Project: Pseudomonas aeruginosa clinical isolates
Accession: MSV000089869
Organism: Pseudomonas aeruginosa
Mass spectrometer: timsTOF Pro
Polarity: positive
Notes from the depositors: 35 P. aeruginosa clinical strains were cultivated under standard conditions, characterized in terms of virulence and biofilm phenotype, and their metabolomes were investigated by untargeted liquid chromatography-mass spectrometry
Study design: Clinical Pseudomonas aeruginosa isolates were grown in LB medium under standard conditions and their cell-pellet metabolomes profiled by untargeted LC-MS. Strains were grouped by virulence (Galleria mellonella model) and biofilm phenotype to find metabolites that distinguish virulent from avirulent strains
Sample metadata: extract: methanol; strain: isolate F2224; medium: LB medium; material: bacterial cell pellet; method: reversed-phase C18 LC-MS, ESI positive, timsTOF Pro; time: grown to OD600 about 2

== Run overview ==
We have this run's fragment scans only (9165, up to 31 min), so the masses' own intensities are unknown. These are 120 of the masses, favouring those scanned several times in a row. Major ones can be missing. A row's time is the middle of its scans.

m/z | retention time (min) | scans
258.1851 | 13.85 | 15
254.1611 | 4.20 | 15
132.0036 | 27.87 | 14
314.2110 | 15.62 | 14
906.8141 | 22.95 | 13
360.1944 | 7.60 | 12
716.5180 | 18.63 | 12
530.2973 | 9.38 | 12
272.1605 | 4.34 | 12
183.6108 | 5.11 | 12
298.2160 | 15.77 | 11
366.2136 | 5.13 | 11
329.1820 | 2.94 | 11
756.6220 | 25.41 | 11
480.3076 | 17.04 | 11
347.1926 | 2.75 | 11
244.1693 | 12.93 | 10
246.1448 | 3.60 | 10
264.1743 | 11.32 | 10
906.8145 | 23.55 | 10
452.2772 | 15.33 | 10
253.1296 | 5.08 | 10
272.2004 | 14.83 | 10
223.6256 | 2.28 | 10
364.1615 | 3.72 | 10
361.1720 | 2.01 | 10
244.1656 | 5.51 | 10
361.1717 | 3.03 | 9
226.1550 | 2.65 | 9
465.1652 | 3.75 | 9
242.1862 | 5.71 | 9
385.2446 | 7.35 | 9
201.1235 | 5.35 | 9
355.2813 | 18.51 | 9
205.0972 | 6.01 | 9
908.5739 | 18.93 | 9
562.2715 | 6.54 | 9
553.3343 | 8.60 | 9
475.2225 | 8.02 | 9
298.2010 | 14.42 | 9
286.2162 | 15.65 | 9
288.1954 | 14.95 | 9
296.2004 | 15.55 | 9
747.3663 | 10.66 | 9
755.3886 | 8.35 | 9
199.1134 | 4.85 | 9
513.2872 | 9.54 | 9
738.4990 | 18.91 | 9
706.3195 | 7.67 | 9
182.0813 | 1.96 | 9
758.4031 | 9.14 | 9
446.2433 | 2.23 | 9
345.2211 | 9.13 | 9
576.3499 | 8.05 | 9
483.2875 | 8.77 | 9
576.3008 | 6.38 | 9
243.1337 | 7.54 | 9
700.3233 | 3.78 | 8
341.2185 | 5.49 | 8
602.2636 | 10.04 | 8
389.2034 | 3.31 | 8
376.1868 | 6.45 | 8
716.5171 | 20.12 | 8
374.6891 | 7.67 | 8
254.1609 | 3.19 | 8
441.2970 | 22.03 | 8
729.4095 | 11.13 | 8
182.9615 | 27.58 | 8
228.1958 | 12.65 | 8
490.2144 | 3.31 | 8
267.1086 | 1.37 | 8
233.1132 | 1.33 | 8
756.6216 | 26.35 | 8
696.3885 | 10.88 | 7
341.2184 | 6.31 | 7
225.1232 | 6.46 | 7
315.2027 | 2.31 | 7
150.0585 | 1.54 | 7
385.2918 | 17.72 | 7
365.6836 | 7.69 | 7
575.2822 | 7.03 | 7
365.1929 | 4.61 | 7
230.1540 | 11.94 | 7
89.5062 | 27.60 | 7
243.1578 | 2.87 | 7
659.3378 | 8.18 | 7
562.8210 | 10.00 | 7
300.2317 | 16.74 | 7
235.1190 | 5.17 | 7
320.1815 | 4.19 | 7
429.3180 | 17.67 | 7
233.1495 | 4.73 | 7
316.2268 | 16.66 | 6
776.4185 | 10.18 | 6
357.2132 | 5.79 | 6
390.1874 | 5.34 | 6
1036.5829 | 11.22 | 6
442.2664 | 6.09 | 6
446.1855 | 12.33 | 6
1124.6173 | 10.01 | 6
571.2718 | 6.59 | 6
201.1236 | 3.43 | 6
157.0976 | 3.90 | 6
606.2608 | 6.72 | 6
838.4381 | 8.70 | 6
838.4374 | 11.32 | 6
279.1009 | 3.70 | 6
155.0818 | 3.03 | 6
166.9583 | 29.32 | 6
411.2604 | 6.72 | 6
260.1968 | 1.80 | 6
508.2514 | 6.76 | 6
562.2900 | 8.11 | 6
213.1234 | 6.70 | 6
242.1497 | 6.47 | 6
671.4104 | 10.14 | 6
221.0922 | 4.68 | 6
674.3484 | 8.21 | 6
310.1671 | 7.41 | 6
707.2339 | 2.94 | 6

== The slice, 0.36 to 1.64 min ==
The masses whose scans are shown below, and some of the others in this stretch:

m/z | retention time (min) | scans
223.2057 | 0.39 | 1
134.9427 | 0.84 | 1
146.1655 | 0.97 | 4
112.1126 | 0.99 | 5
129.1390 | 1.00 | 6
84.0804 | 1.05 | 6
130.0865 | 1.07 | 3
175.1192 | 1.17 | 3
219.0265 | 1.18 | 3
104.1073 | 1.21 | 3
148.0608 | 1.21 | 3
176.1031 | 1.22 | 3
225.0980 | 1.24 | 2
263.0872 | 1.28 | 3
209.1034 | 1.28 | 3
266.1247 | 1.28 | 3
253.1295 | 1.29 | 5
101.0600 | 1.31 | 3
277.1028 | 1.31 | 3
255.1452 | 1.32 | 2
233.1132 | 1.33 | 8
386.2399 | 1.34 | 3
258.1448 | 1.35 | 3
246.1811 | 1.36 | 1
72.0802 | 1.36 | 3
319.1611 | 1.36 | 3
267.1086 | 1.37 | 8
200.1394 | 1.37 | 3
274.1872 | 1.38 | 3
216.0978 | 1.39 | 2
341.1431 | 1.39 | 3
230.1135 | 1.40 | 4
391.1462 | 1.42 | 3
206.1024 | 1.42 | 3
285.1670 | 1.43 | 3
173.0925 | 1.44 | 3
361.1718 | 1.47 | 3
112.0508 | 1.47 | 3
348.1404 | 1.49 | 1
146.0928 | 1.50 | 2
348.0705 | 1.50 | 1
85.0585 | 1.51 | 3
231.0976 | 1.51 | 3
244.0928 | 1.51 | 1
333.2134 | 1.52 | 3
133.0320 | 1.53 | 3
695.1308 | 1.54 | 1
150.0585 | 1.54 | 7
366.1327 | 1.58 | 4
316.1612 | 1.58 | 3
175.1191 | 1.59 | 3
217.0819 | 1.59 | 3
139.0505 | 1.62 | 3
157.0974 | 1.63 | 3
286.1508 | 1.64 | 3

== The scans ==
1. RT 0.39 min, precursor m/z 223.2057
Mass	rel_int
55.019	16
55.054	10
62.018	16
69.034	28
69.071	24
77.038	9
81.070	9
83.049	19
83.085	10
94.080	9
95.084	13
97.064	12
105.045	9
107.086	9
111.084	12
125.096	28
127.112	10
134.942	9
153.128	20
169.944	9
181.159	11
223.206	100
Ion formula C15H27O+; adduct and structure open.
Peaks:
- 55.019 C3H3O+
- 55.054 C4H7+
- 69.034 C4H5O+
- 69.071 C5H9+
- 77.038 C6H5+
- 81.070 C6H9+
- 83.049 C5H7O+
- 83.085 C6H11+
- 107.086 C8H11+
- 125.096 C8H13O+ (C7H14 lost)
- 127.112 C8H15O+ (C7H12 lost)
- 153.128 C10H17O+ (C5H10 lost)
- 181.159 C12H21O+ (C3H6 lost)
- 223.206 precursor
Chance of each structure for C15H26O [M+H]+:
- Valeranone, CC(C)C1CCC2(C)CCCC(=O)C2(C)C1 (10%)
- Bisabolol, CC(C)=CCCC(C)(O)C1CC=C(C)CC1 (8%)
- CC(C)C1CCC2(C)C(=O)CCCC2(C)C1 (7%)
- not listed (75%)

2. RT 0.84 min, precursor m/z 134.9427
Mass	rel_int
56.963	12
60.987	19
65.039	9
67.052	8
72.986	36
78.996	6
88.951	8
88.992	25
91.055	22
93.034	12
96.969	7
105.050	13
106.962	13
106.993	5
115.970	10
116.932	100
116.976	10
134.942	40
Precursor loses H2O to 116.932.

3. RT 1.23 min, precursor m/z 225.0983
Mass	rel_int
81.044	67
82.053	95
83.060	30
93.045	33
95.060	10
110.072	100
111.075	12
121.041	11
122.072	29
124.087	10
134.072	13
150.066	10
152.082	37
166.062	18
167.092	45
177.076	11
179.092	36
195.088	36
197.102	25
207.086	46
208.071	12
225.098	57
Ion formula C9H13N4O3+; adduct and structure open.
Peaks:
- 81.044 C4H5N2+
- 83.060 C4H7N2+
- 93.045 C5H5N2+
- 95.060 C5H7N2+
- 110.072 C5H8N3+
- 122.072 C6H8N3+
- 124.087 C6H10N3+
- 134.072 C7H8N3+ (C2H5NO3 lost)
- 150.066 C7H8N3O+ (C2H5NO2 lost)
- 152.082 C7H10N3O+ (C2H3NO2 lost)
- 166.062 C7H8N3O2+ (C2H5NO lost)
- 167.092 C7H11N4O+ (C2H2O2 lost)
- 179.092 C8H11N4O+ (CH2O2 lost)
- 195.088 C8H11N4O2+ (CH2O lost)
- 208.071 C9H10N3O3+ (NH3 lost)
- 225.098 precursor

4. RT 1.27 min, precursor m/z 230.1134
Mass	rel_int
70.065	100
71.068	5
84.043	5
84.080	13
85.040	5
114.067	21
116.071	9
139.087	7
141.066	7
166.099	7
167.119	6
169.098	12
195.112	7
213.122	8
Likely formula C9H15N3O4 ([M+H]+, ion C9H16N3O4+).
Peaks:
- 70.065 C4H8N+
- 84.080 C5H10N+
- 85.040 C3H5N2O+
- 114.067 C4H8N3O+
- 116.071 C5H10NO2+
- 139.087 C7H11N2O+ (C2H5NO3 lost)
- 141.066 C6H9N2O2+ (C3H7NO2 lost)
- 169.098 C8H13N2O2+ (CH3NO2 lost)

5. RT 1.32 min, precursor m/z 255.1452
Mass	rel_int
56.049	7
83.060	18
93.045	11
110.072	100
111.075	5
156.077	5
C11H18N4O3, [M+H]+: histidyl-dl-valine or an isomer (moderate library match). CC(C)C(NC(=O)C(N)Cc1c[nH]cn1)C(=O)O.
Peaks:
- 83.060 C4H7N2+
- 93.045 C5H5N2+
- 110.072 C5H8N3+
- 156.077 C6H10N3O2+ (C5H9NO lost)

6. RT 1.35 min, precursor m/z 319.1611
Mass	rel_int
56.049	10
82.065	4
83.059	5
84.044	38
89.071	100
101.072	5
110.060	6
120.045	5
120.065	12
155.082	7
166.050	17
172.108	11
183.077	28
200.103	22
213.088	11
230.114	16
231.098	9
Tentatively Ala-Gln-Thr, CC(N)C(=O)NC(CCC(N)=O)C(=O)NC(C(=O)O)C(C)O or a related isomer (C12H22N4O6, [M+H]+). Likely class: Polypeptides.
Peaks:
- 56.049 C3H6N+
- 82.065 C5H8N+
- 84.044 C4H6NO+
- 89.071 C3H9N2O+
- 101.072 C4H9N2O+
- 110.060 C6H8NO+
- 120.045 C7H6NO+
- 120.065 C4H10NO3+
- 155.082 C7H11N2O2+
- 166.050 C8H8NO3+
- 172.108 C7H14N3O2+
- 183.077 C8H11N2O3+
- 200.103 C8H14N3O3+
- 230.114 C9H16N3O4+ (C3H7NO2 lost)
- 231.098 C9H15N2O5+ (C3H8N2O lost)
Chance of each structure for C12H22N4O6 [M+H]+:
- Ala-Gln-Thr, CC(N)C(=O)NC(CCC(N)=O)C(=O)NC(C(=O)O)C(C)O (37%)
- not listed (63%)

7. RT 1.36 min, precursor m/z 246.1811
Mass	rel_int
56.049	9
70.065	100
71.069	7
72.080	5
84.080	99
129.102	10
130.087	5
Ion formula C11H24N3O3+; adduct and structure open. Likely class: Carboxylic acids and derivatives.
Peaks:
- 56.049 C3H6N+
- 70.065 C4H8N+
- 84.080 C5H10N+
- 129.102 C6H13N2O+
- 130.087 C6H12NO2+

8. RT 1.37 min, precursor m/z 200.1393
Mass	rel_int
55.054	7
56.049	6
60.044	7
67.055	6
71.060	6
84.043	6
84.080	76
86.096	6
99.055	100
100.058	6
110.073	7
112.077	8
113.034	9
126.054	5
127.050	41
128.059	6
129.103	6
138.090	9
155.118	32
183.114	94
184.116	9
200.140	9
Ion formula C9H18N3O2+; adduct and structure open. Likely class: Carboxylic acids and derivatives.
Peaks:
- 55.054 C4H7+
- 56.049 C3H6N+
- 60.044 C2H6NO+
- 67.055 C5H7+
- 71.060 C3H7N2+
- 84.080 C5H10N+
- 99.055 C4H7N2O+
- 113.034 C4H5N2O2+ (C5H13N lost)
- 126.054 C6H8NO2+ (C3H10N2 lost)
- 127.050 C5H7N2O2+ (C4H11N lost)
- 129.103 C6H13N2O+ (C3H5NO lost)
- 155.118 C8H15N2O+ (CH3NO lost)
- 183.114 C9H15N2O2+ (NH3 lost)
- 200.140 precursor
Chance of each structure for C9H17N3O2 [M+H]+:
- 3-(4-aminobutyl)-6-methylpiperazine-2,5-dione, CC1NC(=O)C(CCCCN)NC1=O (27%)
- not listed (73%)

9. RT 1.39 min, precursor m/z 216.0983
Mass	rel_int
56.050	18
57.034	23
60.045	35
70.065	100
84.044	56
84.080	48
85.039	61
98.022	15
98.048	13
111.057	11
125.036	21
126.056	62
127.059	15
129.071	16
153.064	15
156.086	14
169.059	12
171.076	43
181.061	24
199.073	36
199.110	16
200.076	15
Ion formula C8H14N3O4+; adduct and structure open.
Peaks:
- 56.050 C3H6N+
- 57.034 C3H5O+
- 60.045 C2H6NO+
- 70.065 C4H8N+
- 84.044 C4H6NO+
- 84.080 C5H10N+
- 85.039 C3H5N2O+
- 125.036 C5H5N2O2+ (C3H9NO2 lost)
- 126.056 C6H8NO2+ (C2H6N2O2 lost)
- 171.076 C7H11N2O3+ (CH3NO lost)
- 181.061 C8H9N2O3+ (H2O + NH3 lost)

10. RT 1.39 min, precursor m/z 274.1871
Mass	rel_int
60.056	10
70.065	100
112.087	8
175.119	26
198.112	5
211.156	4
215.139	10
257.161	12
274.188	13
Likely formula C11H23N5O3 ([M+H]+, ion C11H24N5O3+).
Peaks:
- 70.065 C4H8N+
- 112.087 C5H10N3+
- 175.119 C6H15N4O2+ (C5H9NO lost)
- 211.156 C10H19N4O+ (CH5NO2 lost)
- 215.139 C10H19N2O3+ (CH5N3 lost)
- 257.161 C11H21N4O3+ (NH3 lost)
- 274.188 precursor
Chance of each structure for C11H23N5O3 [M+H]+:
- Arg-Val, CC(C)C(NC(=O)C(N)CCCNC(=N)N)C(=O)O (20%)
- not listed (80%)

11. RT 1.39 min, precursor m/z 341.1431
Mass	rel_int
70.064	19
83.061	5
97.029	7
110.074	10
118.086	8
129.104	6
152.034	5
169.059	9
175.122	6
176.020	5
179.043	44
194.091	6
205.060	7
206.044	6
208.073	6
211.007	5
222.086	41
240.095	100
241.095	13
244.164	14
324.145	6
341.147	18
Comes out with scan 6, and together they fit one molecule, C12H22N4O6, as [M+H]+ there and [M+Na]+ here. That would make the ion C12H22N4NaO6+.
Peaks:
- 70.064 C4H8N+
- 83.061 C4H7N2+
- 97.029 C5H5O2+
- 118.086 C5H12NO2+
- 152.034 C7H6NO3+
- 169.059 C5H10N2NaO3+
- 176.020 C5H6NO6+
- 179.043 C6H8N2NaO3+
- 194.091 C7H13N3NaO2+
- 205.060 C10H9N2O3+
- 206.044 C8H9NNaO4+
- 208.073 C9H10N3O3+
- 211.007 C4H4N4NaO5+
- 240.095 C8H15N3NaO4+
- 241.095 C11H15NO5+•
- 341.147 precursor
Chance of each structure for C12H22N4O6 [M+Na]+:
- Ala-Gln-Thr, CC(N)C(=O)NC(CCC(N)=O)C(=O)NC(C(=O)O)C(C)O (26%)
- not listed (74%)

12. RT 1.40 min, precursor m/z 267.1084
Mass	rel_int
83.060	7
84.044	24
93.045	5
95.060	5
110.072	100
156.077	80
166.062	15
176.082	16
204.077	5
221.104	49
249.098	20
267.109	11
Ion formula C11H15N4O4+; adduct and structure open. Likely class: Carboxylic acids and derivatives.
Peaks:
- 83.060 C4H7N2+
- 84.044 C4H6NO+
- 93.045 C5H5N2+
- 95.060 C5H7N2+
- 110.072 C5H8N3+
- 156.077 C6H10N3O2+
- 166.062 C7H8N3O2+
- 176.082 C9H10N3O+ (C2H5NO3 lost)
- 204.077 C10H10N3O2+ (CH5NO2 lost)
- 221.104 C10H13N4O2+ (CH2O2 lost)
- 249.098 C11H13N4O3+ (H2O lost)
- 267.109 precursor

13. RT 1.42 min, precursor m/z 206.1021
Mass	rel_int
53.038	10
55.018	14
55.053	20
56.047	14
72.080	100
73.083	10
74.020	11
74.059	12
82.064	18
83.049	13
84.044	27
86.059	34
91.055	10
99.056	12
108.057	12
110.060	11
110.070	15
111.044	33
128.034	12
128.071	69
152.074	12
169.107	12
Ion formula C8H16NO5+; adduct and structure open.
Peaks:
- 53.038 C4H5+
- 55.018 C3H3O+
- 72.080 C4H10N+
- 82.064 C5H8N+
- 83.049 C5H7O+
- 84.044 C4H6NO+
- 91.055 C7H7+
- 108.057 C7H8O+•
- 110.060 C6H8NO+
- 111.044 C6H7O2+
- 128.034 C5H6NO3+
- 128.071 C6H10NO2+ (C2H6O3 lost)
Chance of each structure for C8H15NO5 [M+H]+:
- 2-(Acetylamino)-2,6-Dideoxy-Alpha-Galactopyranose, CC(=O)NC1C(O)OC(C)C(O)C1O (25%)
- 1-Deoxy-N-acetylglucosamine, CC(=O)NC1COC(CO)C(O)C1O (18%)
- 4-acetamido-4,6-dideoxy-galactose, CC(=O)NC1C(C)OC(O)C(O)C1O (7%)
- CC(=O)NC(C(O)C=O)C(O)C(C)O (4%)
- not listed (46%)

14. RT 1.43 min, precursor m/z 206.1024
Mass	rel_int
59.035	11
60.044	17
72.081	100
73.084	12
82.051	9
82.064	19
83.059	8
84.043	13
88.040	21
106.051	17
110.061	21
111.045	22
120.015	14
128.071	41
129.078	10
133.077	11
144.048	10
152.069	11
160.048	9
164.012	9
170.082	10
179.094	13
Ion formula probably C8H16NO5+.
Peaks:
- 60.044 C2H6NO+
- 72.081 C4H10N+
- 88.040 C3H6NO2+
- 110.061 C6H8NO+
- 111.045 C6H7O2+
- 128.071 C6H10NO2+ (C2H6O3 lost)
- 170.082 C8H12NO3+ (2 H2O lost)
Chance of each structure for C8H15NO5 [M+H]+:
- 2-(Acetylamino)-2,6-Dideoxy-Alpha-Galactopyranose, CC(=O)NC1C(O)OC(C)C(O)C1O (47%)
- 4-acetamido-4,6-dideoxy-galactose, CC(=O)NC1C(C)OC(O)C(O)C1O (3%)
- not listed (50%)

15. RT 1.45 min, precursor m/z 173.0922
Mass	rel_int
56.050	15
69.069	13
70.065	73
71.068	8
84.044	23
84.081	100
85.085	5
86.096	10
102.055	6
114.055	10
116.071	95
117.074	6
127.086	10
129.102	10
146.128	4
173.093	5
Ion formula C7H13N2O3+; adduct and structure open. Likely class: Carboxylic acids and derivatives.
Peaks:
- 56.050 C3H6N+
- 69.069 C5H9+
- 70.065 C4H8N+
- 84.044 C4H6NO+ (C3H7NO2 lost)
- 84.081 C5H10N+ (C2H3NO3 lost)
- 86.096 C5H12N+ (C2HNO3 lost)
- 102.055 C4H8NO2+ (C3H5NO lost)
- 114.055 C5H8NO2+ (C2H5NO lost)
- 116.071 C5H10NO2+ (C2H3NO lost)
- 129.102 C6H13N2O+ (CO2 lost)
- 173.093 precursor

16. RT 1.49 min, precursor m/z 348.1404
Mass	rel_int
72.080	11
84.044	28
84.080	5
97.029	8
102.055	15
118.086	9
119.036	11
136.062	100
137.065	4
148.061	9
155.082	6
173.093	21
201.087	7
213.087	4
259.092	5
Ion formula C13H22N3O8+; adduct and structure open. This scan alone may not settle the call.

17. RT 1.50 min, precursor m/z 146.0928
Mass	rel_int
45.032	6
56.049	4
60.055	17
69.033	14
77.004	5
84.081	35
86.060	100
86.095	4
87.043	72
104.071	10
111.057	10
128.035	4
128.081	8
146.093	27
Likely formula C5H11N3O2 ([M+H]+, ion C5H12N3O2+). Likely class: Carboxylic acids and derivatives.
Peaks:
- 56.049 C3H6N+ (C2H6N2O2 lost)
- 69.033 C4H5O+ (CH7N3O lost)
- 86.060 C4H8NO+ (CH4N2O lost)
- 87.043 C4H7O2+ (CH5N3 lost)
- 104.071 C4H10NO2+ (CH2N2 lost)
- 146.093 precursor
Chance of each structure for C5H11N3O2 [M+H]+:
- 4-guanidinobutanoic acid, NC(N)=NCCCC(=O)O (45%)
- 4-(hydrazinylmethylideneamino)butanoic acid, NN=CNCCCC(=O)O (17%)
- not listed (38%)

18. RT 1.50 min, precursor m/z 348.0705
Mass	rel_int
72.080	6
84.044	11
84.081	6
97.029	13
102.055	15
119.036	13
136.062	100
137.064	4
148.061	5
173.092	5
[M+H]+ of C10H14N5O7P: adenosine 5'-monophosphate, Nc1ncnc2c1ncn2C1OC(COP(=O)(O)O)C(O)C1O, or an isomer much like it.
Peaks:
- 72.080 C4H10N+
- 84.044 C4H6NO+
- 84.081 C5H10N+
- 97.029 C5H5O2+
- 102.055 C4H8NO2+
- 119.036 C5H3N4+
- 136.062 C5H6N5+
- 148.061 C5H10NO4+
- 173.092 C7H13N2O3+
Chance of each structure for C10H14N5O7P [M+H]+:
- adenosine 5'-monophosphate, Nc1ncnc2c1ncn2C1OC(COP(=O)(O)O)C(O)C1O (42%)
- 2'-Adenylic acid, Nc1ncnc2c1ncn2C1OC(CO)C(O)C1OP(=O)(O)O (12%)
- Alpha-adenosine monophosphate, Nc1ncnc2ncn(C3OC(COP(=O)(O)O)C(O)C3O)c12 (5%)
- 7-(5-O-phosphono-ribofuranosyl)-7H-purin-2-amine, N=c1nc2ncn(C3OC(COP(=O)(O)O)C(O)C3O)c2c[nH]1 (4%)
- Nc1ncnc2c1ncn2C1OC(CO)C2OP(O)(O)(O)OC21 (3%)
- not listed (34%)

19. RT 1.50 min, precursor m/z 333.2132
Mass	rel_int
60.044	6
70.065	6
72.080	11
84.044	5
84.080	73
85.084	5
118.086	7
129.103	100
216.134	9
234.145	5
Likely formula C14H28N4O5 ([M+H]+, ion C14H29N4O5+). Likely class: Polypeptides.
Peaks:
- 60.044 C2H6NO+
- 70.065 C4H8N+
- 72.080 C4H10N+
- 84.044 C4H6NO+
- 84.080 C5H10N+
- 118.086 C5H12NO2+
- 129.103 C6H13N2O+
- 216.134 C9H18N3O3+
- 234.145 C9H20N3O4+ (C5H9NO lost)
Chance of each structure for C14H28N4O5 [M+H]+:
- Ser-Lys-Val, CC(C)C(NC(=O)C(CCCCN)NC(=O)C(N)CO)C(=O)O (44%)
- not listed (56%)

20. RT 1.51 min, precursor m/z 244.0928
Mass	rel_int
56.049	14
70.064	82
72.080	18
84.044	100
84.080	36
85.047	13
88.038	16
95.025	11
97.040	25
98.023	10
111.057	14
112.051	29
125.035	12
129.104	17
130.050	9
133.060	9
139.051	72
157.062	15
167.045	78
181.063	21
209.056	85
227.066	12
Ion formula C9H14N3O5+; adduct and structure open.
Peaks:
- 56.049 C3H6N+
- 70.064 C4H8N+
- 72.080 C4H10N+
- 84.044 C4H6NO+
- 84.080 C5H10N+
- 97.040 C4H5N2O+
- 98.023 C4H4NO2+
- 112.051 C4H6N3O+
- 125.035 C5H5N2O2+
- 130.050 C5H8NO3+
- 133.060 C4H9N2O3+
- 139.051 C6H7N2O2+
- 157.062 C6H9N2O3+ (C3H5NO2 lost)
- 167.045 C7H7N2O3+ (C2H7NO2 lost)
- 209.056 C9H9N2O4+ (H2O + NH3 lost)
- 227.066 C9H11N2O5+ (NH3 lost)

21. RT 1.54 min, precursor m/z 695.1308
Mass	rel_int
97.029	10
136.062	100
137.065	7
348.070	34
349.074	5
Ion formula C20H29N10O14P2+; adduct and structure open. Likely class: Purine nucleotides.
Peaks:
- 97.029 C5H5O2+
- 136.062 C5H6N5+

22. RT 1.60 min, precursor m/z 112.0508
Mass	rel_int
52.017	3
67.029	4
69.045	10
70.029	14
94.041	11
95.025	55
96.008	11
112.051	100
Ion formula C4H6N3O+; adduct and structure open. Likely class: Diazines.
Peaks:
- 67.029 C3H3N2+ (CH3NO lost)
- 69.045 C3H5N2+ (HNCO lost)
- 70.029 C3H4NO+ (CH2N2 lost)
- 94.041 C4H4N3+ (H2O lost)
- 95.025 C4H3N2O+ (NH3 lost)
- 112.051 precursor

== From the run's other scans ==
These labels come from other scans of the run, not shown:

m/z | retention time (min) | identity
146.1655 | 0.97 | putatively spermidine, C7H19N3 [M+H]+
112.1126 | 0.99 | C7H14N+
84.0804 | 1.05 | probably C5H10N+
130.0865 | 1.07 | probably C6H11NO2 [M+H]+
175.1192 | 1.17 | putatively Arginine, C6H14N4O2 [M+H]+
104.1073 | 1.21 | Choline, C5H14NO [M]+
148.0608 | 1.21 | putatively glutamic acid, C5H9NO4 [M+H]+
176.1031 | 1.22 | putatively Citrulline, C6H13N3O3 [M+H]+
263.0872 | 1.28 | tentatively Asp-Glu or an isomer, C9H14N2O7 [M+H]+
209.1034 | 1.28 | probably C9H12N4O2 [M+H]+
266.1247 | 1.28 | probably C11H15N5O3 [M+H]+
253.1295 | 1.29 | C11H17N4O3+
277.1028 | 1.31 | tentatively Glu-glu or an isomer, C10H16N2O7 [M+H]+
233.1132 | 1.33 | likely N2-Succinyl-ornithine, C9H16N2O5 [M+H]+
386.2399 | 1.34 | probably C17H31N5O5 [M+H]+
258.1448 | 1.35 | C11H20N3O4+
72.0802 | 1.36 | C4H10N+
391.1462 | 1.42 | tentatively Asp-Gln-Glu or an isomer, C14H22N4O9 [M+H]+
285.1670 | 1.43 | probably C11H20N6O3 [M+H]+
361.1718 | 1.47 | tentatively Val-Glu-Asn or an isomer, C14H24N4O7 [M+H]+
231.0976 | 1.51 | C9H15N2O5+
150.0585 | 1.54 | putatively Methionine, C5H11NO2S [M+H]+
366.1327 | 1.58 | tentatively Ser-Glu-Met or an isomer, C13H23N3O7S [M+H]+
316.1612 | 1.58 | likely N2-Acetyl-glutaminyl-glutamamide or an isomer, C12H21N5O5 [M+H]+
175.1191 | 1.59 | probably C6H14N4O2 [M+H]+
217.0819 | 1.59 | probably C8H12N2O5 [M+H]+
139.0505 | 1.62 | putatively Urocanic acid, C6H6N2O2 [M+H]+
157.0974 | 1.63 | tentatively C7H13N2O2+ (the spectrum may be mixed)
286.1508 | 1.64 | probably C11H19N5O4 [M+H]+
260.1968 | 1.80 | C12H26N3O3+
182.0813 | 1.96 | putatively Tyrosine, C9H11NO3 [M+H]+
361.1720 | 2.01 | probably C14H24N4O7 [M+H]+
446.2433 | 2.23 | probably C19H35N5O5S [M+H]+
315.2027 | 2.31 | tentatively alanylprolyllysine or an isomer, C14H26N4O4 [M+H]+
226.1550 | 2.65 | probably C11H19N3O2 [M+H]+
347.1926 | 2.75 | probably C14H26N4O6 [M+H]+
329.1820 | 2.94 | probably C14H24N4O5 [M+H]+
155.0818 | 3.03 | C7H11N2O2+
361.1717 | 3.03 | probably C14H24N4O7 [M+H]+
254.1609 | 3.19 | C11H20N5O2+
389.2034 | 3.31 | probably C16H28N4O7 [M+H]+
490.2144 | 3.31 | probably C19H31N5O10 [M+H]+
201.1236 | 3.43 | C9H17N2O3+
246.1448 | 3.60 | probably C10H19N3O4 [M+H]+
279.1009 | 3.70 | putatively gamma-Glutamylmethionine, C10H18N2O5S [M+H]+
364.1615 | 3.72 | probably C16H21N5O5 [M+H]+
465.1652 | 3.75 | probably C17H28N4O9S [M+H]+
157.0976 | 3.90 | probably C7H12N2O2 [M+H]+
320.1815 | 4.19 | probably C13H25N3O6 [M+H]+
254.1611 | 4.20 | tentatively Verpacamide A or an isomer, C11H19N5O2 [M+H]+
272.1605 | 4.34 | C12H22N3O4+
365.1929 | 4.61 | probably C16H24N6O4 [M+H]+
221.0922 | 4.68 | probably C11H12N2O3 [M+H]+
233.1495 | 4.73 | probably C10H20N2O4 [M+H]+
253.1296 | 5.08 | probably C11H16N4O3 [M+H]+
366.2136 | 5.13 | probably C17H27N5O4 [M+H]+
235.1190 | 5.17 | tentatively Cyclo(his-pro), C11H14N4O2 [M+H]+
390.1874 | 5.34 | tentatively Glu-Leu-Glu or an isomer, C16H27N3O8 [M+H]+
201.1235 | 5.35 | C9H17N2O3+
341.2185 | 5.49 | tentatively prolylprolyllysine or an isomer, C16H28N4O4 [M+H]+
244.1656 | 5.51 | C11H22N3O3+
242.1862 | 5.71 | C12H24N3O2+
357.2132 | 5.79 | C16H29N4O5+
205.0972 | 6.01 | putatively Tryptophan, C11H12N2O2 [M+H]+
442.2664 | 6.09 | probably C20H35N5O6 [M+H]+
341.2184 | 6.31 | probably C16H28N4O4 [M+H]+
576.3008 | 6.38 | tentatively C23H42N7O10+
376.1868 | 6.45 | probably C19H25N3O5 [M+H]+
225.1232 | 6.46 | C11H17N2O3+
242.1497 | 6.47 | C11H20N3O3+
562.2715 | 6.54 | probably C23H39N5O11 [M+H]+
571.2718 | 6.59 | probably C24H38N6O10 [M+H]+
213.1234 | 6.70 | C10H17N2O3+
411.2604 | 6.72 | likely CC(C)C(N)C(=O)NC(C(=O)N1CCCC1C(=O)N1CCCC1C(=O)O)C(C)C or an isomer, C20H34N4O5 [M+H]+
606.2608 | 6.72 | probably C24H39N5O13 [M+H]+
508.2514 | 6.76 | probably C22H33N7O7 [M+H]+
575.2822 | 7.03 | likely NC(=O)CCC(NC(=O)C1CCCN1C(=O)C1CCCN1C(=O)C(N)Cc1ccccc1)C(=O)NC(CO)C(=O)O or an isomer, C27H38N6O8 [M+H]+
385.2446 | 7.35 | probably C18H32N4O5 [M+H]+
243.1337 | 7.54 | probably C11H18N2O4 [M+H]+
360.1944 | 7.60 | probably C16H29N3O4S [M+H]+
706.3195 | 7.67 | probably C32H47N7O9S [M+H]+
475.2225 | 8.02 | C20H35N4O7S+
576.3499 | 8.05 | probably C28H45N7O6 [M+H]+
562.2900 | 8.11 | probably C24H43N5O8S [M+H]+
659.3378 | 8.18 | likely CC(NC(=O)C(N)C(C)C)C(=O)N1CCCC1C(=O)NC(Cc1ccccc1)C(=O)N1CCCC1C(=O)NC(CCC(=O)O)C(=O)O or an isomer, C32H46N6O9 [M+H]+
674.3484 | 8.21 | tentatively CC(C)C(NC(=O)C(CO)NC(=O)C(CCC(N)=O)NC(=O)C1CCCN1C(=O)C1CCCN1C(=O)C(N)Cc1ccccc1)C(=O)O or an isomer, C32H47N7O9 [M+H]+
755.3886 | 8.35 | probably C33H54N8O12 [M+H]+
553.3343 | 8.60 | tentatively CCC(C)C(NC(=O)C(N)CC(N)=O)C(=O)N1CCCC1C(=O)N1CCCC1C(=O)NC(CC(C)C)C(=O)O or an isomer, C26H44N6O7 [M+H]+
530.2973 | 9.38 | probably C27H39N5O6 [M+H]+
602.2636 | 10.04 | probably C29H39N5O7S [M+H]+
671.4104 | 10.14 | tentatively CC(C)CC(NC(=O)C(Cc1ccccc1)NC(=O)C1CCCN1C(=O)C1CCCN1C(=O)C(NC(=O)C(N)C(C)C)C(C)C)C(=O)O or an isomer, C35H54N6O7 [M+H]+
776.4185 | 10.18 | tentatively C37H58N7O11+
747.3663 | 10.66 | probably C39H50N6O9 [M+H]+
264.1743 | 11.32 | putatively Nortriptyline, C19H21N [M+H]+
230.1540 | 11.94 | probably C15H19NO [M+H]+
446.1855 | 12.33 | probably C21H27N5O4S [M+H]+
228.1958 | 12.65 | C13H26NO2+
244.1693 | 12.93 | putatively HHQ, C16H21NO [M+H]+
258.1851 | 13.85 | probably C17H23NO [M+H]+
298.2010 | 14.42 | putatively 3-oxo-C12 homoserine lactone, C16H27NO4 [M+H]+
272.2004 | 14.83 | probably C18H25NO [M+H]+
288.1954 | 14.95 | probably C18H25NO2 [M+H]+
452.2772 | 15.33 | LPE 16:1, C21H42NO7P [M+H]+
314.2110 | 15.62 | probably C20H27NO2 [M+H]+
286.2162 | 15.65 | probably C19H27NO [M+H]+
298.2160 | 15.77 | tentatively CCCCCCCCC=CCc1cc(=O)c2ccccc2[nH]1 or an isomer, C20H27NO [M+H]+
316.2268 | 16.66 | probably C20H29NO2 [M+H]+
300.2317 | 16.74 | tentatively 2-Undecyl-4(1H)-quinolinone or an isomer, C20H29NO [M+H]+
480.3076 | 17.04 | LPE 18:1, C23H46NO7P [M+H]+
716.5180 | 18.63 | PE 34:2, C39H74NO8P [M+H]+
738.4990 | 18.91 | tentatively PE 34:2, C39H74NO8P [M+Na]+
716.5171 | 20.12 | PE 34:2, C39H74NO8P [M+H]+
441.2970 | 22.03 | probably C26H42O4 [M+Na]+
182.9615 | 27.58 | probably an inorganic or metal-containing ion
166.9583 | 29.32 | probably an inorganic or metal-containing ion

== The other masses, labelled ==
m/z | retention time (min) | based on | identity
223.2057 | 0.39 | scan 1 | C15H27O+
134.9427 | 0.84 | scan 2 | unknown
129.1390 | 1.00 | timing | probably [M+H-NH3]+ of the molecule that gives 146.1655 (putatively spermidine)
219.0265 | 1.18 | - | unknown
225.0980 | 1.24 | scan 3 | C9H13N4O3+
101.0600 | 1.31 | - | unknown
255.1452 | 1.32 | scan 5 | tentatively histidyl-dl-valine or an isomer, C11H18N4O3 [M+H]+
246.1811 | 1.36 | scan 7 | C11H24N3O3+
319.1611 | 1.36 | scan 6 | tentatively Ala-Gln-Thr or an isomer, C12H22N4O6 [M+H]+
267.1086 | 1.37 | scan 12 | C11H15N4O4+
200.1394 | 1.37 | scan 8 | C9H18N3O2+
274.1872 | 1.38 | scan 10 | probably C11H23N5O3 [M+H]+
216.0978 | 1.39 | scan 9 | C8H14N3O4+
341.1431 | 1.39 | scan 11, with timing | probably [M+Na]+ of the molecule that gives 319.1611 (tentatively Ala-Gln-Thr or an isomer)
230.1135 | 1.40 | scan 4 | probably C9H15N3O4 [M+H]+
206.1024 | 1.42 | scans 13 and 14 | C8H16NO5+
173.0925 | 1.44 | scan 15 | C7H13N2O3+
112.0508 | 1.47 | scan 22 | C4H6N3O+
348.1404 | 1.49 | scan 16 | probably C13H22N3O8+
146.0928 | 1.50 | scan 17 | probably C5H11N3O2 [M+H]+
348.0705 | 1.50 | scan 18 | adenosine 5'-monophosphate or an isomer, C10H14N5O7P [M+H]+
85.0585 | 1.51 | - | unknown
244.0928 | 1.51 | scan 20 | C9H14N3O5+
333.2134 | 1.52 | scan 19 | probably C14H28N4O5 [M+H]+
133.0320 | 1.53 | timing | probably [M+H-NH3]+ of the molecule that gives 150.0585 (putatively Methionine)
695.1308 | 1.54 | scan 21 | C20H29N10O14P2+
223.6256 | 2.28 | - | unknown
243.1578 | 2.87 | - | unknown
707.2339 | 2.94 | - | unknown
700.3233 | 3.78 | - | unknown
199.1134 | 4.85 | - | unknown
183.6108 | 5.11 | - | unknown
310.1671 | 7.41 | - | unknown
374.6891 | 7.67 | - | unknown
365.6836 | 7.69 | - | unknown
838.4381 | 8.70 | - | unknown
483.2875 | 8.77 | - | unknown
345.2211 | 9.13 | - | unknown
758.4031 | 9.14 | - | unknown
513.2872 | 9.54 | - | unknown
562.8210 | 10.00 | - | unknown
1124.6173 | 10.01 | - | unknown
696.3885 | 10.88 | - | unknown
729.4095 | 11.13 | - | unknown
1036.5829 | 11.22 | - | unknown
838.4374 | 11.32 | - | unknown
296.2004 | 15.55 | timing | probably [M+H-H2O]+ of the molecule that gives 314.2110 (C20H27NO2)
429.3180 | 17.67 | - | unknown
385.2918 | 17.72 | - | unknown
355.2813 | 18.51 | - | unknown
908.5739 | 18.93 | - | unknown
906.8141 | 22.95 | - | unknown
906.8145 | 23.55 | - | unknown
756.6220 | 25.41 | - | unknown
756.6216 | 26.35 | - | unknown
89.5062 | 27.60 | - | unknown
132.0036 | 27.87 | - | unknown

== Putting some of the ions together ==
- At 0.97 min, 2 masses probably come from one molecule, putatively spermidine (C7H19N3): 146.1655 [M+H]+ and 129.1390 [M+H-NH3]+.
- At 1.36 min, 2 masses probably come from one molecule, tentatively Ala-Gln-Thr or an isomer (C12H22N4O6): 319.1611 [M+H]+ and 341.1431 [M+Na]+.
- At 1.54 min, 2 masses probably come from one molecule, putatively Methionine (C5H11NO2S): 150.0585 [M+H]+ and 133.0320 [M+H-NH3]+.
- At 15.62 min, 2 masses probably come from one molecule, C20H27NO2: 314.2110 [M+H]+ and 296.2004 [M+H-H2O]+.